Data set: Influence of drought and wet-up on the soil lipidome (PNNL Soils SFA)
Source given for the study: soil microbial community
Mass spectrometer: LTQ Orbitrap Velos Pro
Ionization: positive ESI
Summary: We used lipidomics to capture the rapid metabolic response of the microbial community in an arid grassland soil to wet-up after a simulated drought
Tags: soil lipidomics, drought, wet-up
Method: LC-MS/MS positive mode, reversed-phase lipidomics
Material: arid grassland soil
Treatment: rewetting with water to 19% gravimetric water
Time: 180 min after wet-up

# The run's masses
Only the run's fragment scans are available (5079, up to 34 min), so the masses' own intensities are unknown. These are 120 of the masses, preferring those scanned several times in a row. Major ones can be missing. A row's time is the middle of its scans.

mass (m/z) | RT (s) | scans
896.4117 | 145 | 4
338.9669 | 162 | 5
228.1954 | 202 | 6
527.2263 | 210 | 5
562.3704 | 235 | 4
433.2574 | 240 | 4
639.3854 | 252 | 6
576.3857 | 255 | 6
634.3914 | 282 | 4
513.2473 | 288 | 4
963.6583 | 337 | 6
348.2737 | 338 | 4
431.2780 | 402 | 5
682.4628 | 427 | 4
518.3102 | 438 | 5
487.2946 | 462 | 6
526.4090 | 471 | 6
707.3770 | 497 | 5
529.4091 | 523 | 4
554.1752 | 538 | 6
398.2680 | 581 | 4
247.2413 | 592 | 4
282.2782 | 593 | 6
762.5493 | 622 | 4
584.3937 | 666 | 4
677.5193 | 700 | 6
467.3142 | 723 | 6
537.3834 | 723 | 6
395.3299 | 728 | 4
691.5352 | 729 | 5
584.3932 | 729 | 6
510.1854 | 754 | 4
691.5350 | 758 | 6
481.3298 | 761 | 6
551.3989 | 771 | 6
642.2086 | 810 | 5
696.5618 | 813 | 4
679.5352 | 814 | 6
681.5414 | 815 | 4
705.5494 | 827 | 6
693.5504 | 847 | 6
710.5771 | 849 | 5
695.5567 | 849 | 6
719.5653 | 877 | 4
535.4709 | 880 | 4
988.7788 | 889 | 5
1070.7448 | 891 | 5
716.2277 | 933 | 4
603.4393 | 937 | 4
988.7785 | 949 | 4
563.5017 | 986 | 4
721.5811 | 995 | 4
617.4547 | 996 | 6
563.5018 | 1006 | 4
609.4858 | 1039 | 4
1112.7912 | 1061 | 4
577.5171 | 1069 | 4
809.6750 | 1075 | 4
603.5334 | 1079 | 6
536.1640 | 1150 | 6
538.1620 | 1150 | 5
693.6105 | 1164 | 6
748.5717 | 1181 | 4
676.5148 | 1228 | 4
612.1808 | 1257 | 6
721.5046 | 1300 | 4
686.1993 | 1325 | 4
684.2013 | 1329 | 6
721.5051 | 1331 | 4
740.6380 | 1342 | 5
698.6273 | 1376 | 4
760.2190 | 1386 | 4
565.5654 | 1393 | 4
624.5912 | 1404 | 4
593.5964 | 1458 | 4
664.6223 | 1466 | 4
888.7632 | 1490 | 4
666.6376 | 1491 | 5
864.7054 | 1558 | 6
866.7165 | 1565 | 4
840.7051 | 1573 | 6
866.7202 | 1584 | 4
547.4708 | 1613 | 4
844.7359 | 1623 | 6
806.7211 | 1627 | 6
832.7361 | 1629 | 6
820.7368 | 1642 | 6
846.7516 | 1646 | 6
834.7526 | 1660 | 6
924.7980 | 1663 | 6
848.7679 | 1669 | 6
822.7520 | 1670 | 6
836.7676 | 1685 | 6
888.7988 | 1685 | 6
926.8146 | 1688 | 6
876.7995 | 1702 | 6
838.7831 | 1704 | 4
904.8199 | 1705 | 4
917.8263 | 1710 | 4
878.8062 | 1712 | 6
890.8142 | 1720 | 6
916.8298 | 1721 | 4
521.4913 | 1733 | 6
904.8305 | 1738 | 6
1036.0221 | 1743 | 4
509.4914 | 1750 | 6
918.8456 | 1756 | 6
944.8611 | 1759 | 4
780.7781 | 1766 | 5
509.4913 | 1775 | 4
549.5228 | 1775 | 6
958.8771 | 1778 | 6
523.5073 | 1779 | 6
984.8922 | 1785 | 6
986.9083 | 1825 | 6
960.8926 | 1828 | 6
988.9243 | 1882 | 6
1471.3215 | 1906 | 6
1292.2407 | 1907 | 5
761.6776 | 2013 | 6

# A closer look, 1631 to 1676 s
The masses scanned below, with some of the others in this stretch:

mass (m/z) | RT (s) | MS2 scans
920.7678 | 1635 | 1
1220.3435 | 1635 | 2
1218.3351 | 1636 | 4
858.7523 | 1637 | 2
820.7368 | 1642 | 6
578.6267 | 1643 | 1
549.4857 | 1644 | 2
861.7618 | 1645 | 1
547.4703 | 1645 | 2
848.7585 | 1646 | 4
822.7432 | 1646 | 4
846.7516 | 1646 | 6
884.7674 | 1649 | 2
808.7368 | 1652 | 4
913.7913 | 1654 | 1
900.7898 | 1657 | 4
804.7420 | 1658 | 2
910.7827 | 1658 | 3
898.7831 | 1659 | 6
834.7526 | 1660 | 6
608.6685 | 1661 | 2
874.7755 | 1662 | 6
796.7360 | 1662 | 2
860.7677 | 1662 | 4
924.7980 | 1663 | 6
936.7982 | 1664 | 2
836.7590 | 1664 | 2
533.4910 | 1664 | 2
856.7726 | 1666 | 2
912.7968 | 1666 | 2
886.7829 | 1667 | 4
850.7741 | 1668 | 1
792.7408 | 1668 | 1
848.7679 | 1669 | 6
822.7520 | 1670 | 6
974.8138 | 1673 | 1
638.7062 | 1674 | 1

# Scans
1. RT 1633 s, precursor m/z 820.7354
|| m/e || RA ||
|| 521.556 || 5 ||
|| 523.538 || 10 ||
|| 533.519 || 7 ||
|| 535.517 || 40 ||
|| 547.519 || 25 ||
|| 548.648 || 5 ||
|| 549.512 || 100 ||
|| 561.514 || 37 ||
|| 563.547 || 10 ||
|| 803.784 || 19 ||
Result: Ion formula C51H98NO6+; adduct and structure open. A better scan would help confirm this.

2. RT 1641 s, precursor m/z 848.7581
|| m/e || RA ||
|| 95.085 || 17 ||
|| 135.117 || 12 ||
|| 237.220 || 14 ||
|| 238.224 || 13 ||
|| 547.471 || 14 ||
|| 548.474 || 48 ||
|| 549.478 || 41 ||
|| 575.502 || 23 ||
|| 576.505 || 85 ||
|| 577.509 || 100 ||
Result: Best ion formula, uncertain: C53H100NO6+. The selected precursor is its M+2 isotope peak.

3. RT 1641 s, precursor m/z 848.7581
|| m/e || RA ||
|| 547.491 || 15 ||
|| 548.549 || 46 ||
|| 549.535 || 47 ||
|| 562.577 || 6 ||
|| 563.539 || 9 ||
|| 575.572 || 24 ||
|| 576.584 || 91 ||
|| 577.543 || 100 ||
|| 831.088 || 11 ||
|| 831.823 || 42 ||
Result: Best ion formula, uncertain: C53H100NO6+. The selected precursor is its M+2 isotope peak.

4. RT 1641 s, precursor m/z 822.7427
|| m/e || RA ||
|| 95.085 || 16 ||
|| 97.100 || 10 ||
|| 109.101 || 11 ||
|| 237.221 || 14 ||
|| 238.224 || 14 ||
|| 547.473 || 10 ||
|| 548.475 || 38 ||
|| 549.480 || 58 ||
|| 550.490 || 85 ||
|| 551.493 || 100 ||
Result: Best ion formula, uncertain: C51H98NO6+. The selected precursor is its M+2 isotope peak.

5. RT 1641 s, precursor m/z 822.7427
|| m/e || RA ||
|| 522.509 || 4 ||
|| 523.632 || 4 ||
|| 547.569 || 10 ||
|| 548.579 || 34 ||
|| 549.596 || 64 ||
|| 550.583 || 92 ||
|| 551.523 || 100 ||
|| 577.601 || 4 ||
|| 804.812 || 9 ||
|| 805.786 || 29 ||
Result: Best ion formula, uncertain: C51H98NO6+. The selected precursor is its M+2 isotope peak.

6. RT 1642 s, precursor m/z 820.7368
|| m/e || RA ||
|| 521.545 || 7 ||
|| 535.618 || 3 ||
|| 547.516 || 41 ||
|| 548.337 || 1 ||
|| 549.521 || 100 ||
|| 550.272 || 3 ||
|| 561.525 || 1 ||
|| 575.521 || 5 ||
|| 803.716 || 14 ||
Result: Best ion formula, uncertain: C51H98NO6+.
Peak formulas, by exact mass: 549.521 C36H69O3+; 575.521 C34H71O6+

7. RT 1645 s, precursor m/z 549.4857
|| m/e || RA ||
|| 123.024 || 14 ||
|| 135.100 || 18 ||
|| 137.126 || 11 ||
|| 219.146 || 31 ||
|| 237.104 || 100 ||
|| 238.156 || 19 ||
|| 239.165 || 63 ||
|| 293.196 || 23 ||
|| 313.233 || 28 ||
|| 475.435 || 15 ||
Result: Ion formula C35H65O4+; adduct and structure open. A better scan would help confirm this.

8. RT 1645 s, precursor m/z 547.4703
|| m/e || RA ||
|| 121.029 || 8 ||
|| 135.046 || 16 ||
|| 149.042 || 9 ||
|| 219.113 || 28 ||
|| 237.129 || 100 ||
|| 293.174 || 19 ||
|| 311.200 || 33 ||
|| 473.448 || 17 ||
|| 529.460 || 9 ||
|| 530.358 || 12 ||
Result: Ion formula C35H63O4+; adduct and structure open. A better scan would help confirm this.

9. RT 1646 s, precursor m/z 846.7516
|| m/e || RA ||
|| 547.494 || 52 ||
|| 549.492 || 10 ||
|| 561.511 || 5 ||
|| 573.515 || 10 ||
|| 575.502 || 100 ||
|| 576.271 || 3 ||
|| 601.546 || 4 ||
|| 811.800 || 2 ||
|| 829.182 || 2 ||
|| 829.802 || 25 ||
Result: Best ion formula, uncertain: C53H100NO6+.
Peak formulas, by exact mass: 547.494 C32H67O6+; 575.502 C37H67O4+

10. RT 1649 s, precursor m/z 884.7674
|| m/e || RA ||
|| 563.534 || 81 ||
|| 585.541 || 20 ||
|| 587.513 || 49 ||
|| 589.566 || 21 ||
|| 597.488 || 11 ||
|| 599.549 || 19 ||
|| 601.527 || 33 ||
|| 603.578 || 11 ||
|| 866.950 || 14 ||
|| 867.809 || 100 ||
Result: Best ion formula, uncertain: C56H102NO6+.

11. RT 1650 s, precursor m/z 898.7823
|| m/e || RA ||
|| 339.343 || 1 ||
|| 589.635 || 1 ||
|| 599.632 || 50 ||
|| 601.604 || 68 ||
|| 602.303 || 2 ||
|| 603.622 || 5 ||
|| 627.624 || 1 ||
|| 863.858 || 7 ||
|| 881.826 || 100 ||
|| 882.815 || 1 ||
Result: Best ion formula, uncertain: C57H104NO6+.

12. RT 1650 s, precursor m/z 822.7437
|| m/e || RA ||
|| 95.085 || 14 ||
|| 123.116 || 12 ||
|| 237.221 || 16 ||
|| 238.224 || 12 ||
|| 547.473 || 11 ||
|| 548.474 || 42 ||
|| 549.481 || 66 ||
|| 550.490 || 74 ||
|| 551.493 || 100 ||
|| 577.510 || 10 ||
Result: Best ion formula, uncertain: C51H98NO6+. The selected precursor is its M+2 isotope peak.

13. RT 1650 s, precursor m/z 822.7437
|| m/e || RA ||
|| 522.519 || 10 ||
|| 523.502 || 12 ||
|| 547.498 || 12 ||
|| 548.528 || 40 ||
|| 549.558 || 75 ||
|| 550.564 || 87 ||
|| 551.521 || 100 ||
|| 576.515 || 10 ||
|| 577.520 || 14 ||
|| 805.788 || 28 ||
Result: Ion formula C51H98NO6+; adduct and structure open. The selected precursor is its M+2 isotope peak.

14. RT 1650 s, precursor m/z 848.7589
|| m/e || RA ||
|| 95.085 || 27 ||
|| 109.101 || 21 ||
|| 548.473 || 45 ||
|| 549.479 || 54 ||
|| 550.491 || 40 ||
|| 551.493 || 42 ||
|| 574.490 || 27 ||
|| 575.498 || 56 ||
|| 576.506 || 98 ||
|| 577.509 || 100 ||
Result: Best ion formula, uncertain: C53H100NO6+. The selected precursor is its M+2 isotope peak.

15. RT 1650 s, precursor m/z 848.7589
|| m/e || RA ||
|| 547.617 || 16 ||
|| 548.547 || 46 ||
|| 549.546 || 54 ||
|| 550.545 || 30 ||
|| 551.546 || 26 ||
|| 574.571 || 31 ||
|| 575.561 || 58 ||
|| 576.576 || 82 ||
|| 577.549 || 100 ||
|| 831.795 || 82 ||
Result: Best ion formula, uncertain: C53H100NO6+. The selected precursor is its M+2 isotope peak.

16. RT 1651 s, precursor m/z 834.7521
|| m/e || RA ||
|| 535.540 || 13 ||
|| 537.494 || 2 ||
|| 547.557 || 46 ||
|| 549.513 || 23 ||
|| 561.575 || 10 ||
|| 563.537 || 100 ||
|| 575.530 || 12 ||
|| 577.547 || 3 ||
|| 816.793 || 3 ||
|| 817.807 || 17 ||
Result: Best ion formula, uncertain: C52H100NO6+.

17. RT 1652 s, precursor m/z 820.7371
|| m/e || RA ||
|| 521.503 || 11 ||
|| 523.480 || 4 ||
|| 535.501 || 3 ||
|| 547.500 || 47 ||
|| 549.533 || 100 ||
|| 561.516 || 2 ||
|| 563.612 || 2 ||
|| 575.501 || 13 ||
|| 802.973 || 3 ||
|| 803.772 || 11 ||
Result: Best ion formula, uncertain: C51H98NO6+. A better scan would help confirm this.

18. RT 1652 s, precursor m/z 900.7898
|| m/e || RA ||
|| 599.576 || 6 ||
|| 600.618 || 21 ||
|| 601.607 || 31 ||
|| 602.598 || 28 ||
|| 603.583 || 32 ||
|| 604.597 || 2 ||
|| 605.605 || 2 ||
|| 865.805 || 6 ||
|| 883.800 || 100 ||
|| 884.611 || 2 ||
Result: Best ion formula, uncertain: C57H104NO6+. The selected precursor is its M+2 isotope peak.

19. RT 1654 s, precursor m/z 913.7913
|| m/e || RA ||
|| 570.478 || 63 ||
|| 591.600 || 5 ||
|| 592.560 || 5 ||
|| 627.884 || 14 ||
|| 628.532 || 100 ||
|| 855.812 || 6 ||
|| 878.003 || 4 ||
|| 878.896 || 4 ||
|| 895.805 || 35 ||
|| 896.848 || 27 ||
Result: Best ion formula, uncertain: C57H105N2O6+. Another ion of the same compound would help confirm this.

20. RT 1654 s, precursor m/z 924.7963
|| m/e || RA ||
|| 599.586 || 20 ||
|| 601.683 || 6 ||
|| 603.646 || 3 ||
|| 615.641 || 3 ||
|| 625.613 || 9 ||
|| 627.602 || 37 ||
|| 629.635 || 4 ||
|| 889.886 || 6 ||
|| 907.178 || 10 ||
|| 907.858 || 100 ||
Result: Best ion formula, uncertain: C59H106NO6+. A better scan would help confirm this. Much of the strong signal is not assigned to this ion.

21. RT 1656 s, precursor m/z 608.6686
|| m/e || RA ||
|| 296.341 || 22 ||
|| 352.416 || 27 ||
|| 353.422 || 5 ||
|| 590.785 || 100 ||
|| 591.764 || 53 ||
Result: Best ion formula, uncertain: C41H86NO+.

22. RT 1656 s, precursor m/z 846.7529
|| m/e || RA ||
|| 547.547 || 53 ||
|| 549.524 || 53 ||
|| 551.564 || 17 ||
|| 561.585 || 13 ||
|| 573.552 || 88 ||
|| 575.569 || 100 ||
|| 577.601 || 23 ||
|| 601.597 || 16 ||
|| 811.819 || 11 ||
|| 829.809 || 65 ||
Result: Best ion formula, uncertain: C53H100NO6+. A better scan would help confirm this.

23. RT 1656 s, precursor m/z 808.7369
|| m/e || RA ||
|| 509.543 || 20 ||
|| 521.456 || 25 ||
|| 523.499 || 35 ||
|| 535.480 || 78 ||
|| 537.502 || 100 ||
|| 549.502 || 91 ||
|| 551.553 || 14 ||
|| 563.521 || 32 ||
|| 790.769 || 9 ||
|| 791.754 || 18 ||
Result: Best ion formula, uncertain: C50H98NO6+.

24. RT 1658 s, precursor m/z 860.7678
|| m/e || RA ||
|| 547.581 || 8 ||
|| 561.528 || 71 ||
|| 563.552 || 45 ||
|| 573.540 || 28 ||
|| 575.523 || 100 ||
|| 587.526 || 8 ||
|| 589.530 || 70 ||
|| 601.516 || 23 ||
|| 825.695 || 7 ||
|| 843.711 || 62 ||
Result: C54H102NO6+; most likely C54H98O6 as [M+NH4]+. No structure assigned.

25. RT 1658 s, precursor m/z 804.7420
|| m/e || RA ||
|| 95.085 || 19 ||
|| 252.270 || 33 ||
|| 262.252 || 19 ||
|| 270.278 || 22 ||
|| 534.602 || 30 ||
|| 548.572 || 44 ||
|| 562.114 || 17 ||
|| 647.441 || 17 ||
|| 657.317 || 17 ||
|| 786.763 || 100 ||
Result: Best ion formula, uncertain: C51H98NO5+.

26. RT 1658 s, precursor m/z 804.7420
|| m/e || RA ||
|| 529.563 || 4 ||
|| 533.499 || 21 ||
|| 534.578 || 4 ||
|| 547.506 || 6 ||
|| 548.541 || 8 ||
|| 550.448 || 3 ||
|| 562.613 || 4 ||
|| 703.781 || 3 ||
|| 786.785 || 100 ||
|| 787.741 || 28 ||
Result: Best ion formula, uncertain: C51H98NO5+.

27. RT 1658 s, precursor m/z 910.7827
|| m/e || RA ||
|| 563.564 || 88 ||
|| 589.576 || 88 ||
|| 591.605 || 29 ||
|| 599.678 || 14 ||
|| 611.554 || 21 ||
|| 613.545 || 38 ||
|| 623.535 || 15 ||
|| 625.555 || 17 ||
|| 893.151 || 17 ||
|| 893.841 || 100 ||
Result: Best ion formula, uncertain: C58H104NO6+.
Peak formulas, by exact mass: 591.605 C40H79O2+; 625.555 C42H73O3+

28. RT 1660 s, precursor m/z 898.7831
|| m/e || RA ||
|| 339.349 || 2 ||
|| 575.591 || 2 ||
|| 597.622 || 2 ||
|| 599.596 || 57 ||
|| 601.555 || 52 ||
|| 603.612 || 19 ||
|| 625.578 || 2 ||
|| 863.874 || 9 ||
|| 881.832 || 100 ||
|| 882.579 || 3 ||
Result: Best ion formula, uncertain: C57H104NO6+. A better scan would help confirm this.

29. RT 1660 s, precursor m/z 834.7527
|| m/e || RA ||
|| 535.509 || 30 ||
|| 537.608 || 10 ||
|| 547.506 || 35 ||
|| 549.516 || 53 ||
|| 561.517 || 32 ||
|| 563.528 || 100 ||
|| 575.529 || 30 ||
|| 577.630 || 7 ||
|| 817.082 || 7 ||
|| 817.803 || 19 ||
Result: Best ion formula, uncertain: C52H100NO6+.

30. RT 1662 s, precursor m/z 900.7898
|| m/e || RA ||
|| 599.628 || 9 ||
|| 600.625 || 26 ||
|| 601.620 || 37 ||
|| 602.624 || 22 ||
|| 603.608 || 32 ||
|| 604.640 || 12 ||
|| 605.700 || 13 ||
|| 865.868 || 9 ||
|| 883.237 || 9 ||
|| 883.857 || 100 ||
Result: Best ion formula, uncertain: C57H104NO6+. The selected precursor is its M+2 isotope peak.

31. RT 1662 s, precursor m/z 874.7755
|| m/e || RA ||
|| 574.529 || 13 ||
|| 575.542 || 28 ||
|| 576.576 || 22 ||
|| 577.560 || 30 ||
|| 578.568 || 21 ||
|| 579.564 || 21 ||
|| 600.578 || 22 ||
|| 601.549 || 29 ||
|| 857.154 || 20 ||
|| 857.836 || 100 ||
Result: Best ion formula, uncertain: C55H102NO6+. The selected precursor is its M+2 isotope peak.

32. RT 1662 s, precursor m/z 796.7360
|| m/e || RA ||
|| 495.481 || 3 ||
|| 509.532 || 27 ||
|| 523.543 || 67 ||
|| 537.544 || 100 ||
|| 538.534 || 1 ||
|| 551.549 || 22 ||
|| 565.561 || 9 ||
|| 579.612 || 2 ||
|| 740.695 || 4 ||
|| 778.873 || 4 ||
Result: Best ion formula, uncertain: C49H98NO6+.

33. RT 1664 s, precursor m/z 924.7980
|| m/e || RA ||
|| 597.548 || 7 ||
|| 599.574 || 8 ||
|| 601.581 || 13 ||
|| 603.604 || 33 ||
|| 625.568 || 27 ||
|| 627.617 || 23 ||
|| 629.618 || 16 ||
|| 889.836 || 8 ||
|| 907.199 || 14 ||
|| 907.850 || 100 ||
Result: Best ion formula, uncertain: C59H106NO6+. Much of the strong signal is not assigned to this ion.

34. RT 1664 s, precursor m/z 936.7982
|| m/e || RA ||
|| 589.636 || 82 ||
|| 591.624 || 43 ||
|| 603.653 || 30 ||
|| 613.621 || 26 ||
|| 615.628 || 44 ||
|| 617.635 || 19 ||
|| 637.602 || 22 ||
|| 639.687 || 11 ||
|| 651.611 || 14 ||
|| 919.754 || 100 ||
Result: Best ion formula, uncertain: C60H106NO6+.

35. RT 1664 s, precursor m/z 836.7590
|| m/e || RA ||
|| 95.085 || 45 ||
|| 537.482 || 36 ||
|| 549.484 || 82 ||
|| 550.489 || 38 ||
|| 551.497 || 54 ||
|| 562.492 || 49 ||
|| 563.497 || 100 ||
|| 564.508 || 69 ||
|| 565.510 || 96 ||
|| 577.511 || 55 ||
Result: Best ion formula, uncertain: C52H100NO6+. The selected precursor is its M+2 isotope peak.

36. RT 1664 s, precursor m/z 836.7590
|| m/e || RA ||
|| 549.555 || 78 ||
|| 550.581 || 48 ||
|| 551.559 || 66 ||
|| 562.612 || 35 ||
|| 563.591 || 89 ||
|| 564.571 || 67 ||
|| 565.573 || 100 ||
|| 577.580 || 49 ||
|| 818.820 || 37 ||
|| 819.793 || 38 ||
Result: Best ion formula, uncertain: C52H100NO6+. The selected precursor is its M+2 isotope peak.

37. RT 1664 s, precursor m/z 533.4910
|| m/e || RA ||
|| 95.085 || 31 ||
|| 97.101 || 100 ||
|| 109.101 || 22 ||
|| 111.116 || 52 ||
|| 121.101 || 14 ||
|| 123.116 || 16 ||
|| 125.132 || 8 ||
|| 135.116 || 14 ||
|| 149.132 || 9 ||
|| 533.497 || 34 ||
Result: Best ion formula, uncertain: C35H65O3+.
Peak formulas, by exact mass: 95.085 C7H11+; 97.101 C7H13+; 109.101 C8H13+; 111.116 C8H15+; 121.101 C9H13+; 123.116 C9H15+; 125.132 C9H17+; 135.116 C10H15+; 149.132 C11H17+; 533.497 C35H65O3+ (precursor)

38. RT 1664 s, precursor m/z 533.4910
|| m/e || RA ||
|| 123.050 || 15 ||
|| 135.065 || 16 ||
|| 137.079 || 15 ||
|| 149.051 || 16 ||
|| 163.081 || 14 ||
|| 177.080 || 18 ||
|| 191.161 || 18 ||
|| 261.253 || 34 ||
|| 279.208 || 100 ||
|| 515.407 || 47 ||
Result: Best ion formula, uncertain: C35H65O3+. A better scan would help confirm this.

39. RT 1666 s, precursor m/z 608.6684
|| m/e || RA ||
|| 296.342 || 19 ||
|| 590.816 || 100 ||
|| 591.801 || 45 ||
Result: Best ion formula, uncertain: C41H86NO+.

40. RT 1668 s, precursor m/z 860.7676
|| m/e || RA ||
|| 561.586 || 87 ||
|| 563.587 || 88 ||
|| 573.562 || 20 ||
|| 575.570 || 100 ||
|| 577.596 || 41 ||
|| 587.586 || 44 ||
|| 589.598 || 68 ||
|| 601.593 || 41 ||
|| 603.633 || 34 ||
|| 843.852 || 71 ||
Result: Best ion formula, uncertain: C54H102NO6+. A better scan would help confirm this.

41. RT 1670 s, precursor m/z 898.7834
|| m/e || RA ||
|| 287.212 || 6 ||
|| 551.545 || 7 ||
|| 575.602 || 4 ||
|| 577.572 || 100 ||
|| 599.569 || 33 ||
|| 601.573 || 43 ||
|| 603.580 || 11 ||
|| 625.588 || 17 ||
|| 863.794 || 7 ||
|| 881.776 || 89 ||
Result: Best ion formula, uncertain: C57H104NO6+.
Peak formulas, by exact mass: 577.572 C42H73+; 601.573 C37H77O5+; 625.588 C43H77O2+

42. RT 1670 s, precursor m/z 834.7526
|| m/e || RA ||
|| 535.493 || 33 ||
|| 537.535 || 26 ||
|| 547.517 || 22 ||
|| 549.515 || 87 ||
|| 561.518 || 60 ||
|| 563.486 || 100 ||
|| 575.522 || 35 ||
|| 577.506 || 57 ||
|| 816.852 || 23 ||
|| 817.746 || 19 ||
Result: Best ion formula, uncertain: C52H100NO6+.

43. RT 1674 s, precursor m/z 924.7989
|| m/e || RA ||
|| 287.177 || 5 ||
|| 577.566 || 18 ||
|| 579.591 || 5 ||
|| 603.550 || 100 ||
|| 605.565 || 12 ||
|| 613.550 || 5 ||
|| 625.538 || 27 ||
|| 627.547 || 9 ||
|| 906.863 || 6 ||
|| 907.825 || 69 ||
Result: Best ion formula, uncertain: C59H106NO6+.
Peak formulas, by exact mass: 603.550 C43H71O+; 605.565 C43H73O+; 625.538 C38H73O6+

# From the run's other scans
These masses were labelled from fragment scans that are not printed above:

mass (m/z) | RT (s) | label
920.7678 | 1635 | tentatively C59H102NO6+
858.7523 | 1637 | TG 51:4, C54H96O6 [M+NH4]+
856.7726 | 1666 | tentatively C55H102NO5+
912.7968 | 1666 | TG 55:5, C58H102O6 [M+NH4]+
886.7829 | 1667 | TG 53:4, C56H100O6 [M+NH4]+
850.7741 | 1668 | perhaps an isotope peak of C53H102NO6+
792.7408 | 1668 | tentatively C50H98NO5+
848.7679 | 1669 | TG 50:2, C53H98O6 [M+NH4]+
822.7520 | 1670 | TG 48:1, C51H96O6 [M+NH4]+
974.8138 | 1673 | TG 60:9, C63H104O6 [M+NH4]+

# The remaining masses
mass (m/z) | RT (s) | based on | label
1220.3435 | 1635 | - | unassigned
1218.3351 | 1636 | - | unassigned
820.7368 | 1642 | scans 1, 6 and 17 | probably C51H98NO6+
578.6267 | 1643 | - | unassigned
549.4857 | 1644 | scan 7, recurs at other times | probably C35H65O4+ (perhaps background, or a peak's tail)
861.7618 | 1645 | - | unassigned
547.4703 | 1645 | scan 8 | probably C35H63O4+
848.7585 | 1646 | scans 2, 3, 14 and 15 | perhaps an isotope peak of C53H100NO6+
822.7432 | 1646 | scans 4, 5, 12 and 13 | perhaps an isotope peak of C51H98NO6+
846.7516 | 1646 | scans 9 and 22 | tentatively C53H100NO6+
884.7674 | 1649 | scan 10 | tentatively C56H102NO6+
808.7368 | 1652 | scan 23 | tentatively C50H98NO6+
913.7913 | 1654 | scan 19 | tentatively C57H105N2O6+
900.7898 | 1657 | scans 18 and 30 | perhaps an isotope peak of C57H104NO6+
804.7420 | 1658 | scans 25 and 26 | tentatively C51H98NO5+
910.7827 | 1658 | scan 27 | tentatively C58H104NO6+
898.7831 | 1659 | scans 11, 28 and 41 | tentatively C57H104NO6+
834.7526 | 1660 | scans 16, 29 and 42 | tentatively C52H100NO6+
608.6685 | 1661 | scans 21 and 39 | tentatively C41H86NO+
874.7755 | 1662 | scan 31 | perhaps an isotope peak of C55H102NO6+
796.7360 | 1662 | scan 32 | tentatively C49H98NO6+
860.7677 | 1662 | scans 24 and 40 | probably C54H98O6 [M+NH4]+
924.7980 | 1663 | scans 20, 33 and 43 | tentatively C59H106NO6+ (the spectrum may be mixed)
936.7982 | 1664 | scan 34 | tentatively C60H106NO6+
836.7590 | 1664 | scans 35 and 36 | perhaps an isotope peak of C52H100NO6+
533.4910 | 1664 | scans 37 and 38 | tentatively C35H65O3+
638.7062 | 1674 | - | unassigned